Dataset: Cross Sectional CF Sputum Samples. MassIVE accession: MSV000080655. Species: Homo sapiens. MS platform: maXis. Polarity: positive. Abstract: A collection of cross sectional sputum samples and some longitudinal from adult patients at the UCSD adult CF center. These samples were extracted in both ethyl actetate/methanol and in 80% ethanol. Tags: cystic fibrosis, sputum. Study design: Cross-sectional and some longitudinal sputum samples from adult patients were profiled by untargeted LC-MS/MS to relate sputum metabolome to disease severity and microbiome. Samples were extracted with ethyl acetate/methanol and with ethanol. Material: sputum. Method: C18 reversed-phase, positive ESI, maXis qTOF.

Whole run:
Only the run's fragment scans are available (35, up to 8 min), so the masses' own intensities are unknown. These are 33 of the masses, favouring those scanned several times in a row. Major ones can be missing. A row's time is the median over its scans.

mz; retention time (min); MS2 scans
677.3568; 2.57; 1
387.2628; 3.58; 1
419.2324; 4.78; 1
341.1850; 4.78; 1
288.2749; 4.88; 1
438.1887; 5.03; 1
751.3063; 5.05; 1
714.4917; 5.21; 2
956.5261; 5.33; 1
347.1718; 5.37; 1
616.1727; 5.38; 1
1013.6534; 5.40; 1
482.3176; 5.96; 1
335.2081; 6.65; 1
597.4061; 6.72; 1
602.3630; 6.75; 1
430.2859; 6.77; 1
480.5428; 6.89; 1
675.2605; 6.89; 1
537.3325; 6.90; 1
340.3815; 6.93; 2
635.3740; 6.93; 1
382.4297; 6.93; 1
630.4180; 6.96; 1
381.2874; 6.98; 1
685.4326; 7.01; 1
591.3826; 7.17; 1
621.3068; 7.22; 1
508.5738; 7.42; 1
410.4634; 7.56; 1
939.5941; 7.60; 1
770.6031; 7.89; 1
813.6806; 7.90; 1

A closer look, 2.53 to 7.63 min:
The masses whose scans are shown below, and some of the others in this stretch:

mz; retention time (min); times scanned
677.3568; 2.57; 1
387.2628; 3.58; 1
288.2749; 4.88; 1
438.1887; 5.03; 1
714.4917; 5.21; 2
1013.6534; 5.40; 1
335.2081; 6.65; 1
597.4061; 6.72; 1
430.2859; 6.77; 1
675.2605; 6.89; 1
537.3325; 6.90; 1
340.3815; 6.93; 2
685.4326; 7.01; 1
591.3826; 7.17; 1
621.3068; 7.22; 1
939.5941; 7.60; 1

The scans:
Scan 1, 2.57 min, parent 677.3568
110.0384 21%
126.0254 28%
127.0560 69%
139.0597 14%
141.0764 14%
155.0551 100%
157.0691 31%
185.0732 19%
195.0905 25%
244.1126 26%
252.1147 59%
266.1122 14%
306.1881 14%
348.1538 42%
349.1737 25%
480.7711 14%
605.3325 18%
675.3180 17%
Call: Small ions: 141.0764 C5H9N4O+. No confident formula. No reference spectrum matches.

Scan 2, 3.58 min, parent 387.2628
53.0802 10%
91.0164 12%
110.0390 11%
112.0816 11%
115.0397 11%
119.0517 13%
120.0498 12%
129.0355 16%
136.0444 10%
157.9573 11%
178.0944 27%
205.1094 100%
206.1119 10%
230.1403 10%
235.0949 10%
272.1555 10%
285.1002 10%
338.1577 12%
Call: Best ion formula, uncertain: C23H35N2O3+. Some main peaks are unassigned, so the spectrum may be mixed.

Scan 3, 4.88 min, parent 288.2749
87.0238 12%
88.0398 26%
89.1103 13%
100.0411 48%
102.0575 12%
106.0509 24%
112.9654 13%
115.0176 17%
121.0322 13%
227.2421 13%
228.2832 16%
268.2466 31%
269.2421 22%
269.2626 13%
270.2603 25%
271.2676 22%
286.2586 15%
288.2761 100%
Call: Small ions: 88.0398 C3H6NO2+. No confident formula. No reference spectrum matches.

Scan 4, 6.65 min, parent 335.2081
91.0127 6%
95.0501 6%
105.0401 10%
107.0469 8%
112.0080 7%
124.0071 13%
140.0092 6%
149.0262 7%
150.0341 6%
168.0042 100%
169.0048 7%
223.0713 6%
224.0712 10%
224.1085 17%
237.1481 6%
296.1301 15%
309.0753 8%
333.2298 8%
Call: Small ions: 95.0501 C6H7O+. No confident formula. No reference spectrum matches.

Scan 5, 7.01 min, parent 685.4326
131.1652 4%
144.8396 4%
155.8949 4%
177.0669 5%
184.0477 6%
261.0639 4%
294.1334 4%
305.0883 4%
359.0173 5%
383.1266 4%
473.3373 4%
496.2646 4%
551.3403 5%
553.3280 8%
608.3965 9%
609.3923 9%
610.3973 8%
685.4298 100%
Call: Best ion formula, uncertain: C42H63NaO4P+. This ion alone may not settle the call.

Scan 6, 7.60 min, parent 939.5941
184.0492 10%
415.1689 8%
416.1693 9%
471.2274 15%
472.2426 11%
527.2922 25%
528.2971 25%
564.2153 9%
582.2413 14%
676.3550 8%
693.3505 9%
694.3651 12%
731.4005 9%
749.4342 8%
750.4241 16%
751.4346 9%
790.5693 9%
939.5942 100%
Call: Best ion formula, uncertain: C56H84NaO10+. The call may need more than this one scan. Estimated probability 0.53.
Assigned peaks:
  184.0492 = C10H9NaO2+•
  416.1693 = C19H28O10+•
  582.2413 = C30H39NaO10+•
  676.3550 = C38H53NaO9+•
  694.3651 = C38H55NaO10+•
  749.4342 = C46H62NaO7+
  751.4346 = C42H64NaO10+
  939.5942 = precursor
Structure candidates for C56H84O10 [M+Na]+, most likely first:
  CC(C)(C)c1cc(CCC(=O)OCC(CO)(COC(=O)CCc2cc(C(C)(C)C)c(O)c(C(C)(C)C)c2)COC(=O)CCc2cc(C(C)(C)C)c(O)c(C(C)(C)C)c2)cc(C(C)(C)C)c1O 0.20
  COCC(COC(=O)CCc1cc(C(C)C)c(O)c(C(C)(C)C)c1)(COC(=O)CCc1cc(C(C)(C)C)c(O)c(C(C)(C)C)c1)COC(=O)CCc1cc(C(C)(C)C)c(O)c(C(C)(C)C)c1 0.03
  something else 0.77

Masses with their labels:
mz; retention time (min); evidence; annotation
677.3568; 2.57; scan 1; no label
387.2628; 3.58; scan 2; tentatively C23H35N2O3+ (the spectrum may be mixed)
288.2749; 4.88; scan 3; no label
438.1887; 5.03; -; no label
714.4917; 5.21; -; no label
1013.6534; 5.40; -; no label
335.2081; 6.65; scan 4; no label
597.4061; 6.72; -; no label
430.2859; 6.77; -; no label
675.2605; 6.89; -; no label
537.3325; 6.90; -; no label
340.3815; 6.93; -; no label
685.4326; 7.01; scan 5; tentatively C42H63NaO4P+
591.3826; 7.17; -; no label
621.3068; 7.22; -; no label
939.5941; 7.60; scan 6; tentatively C56H84NaO10+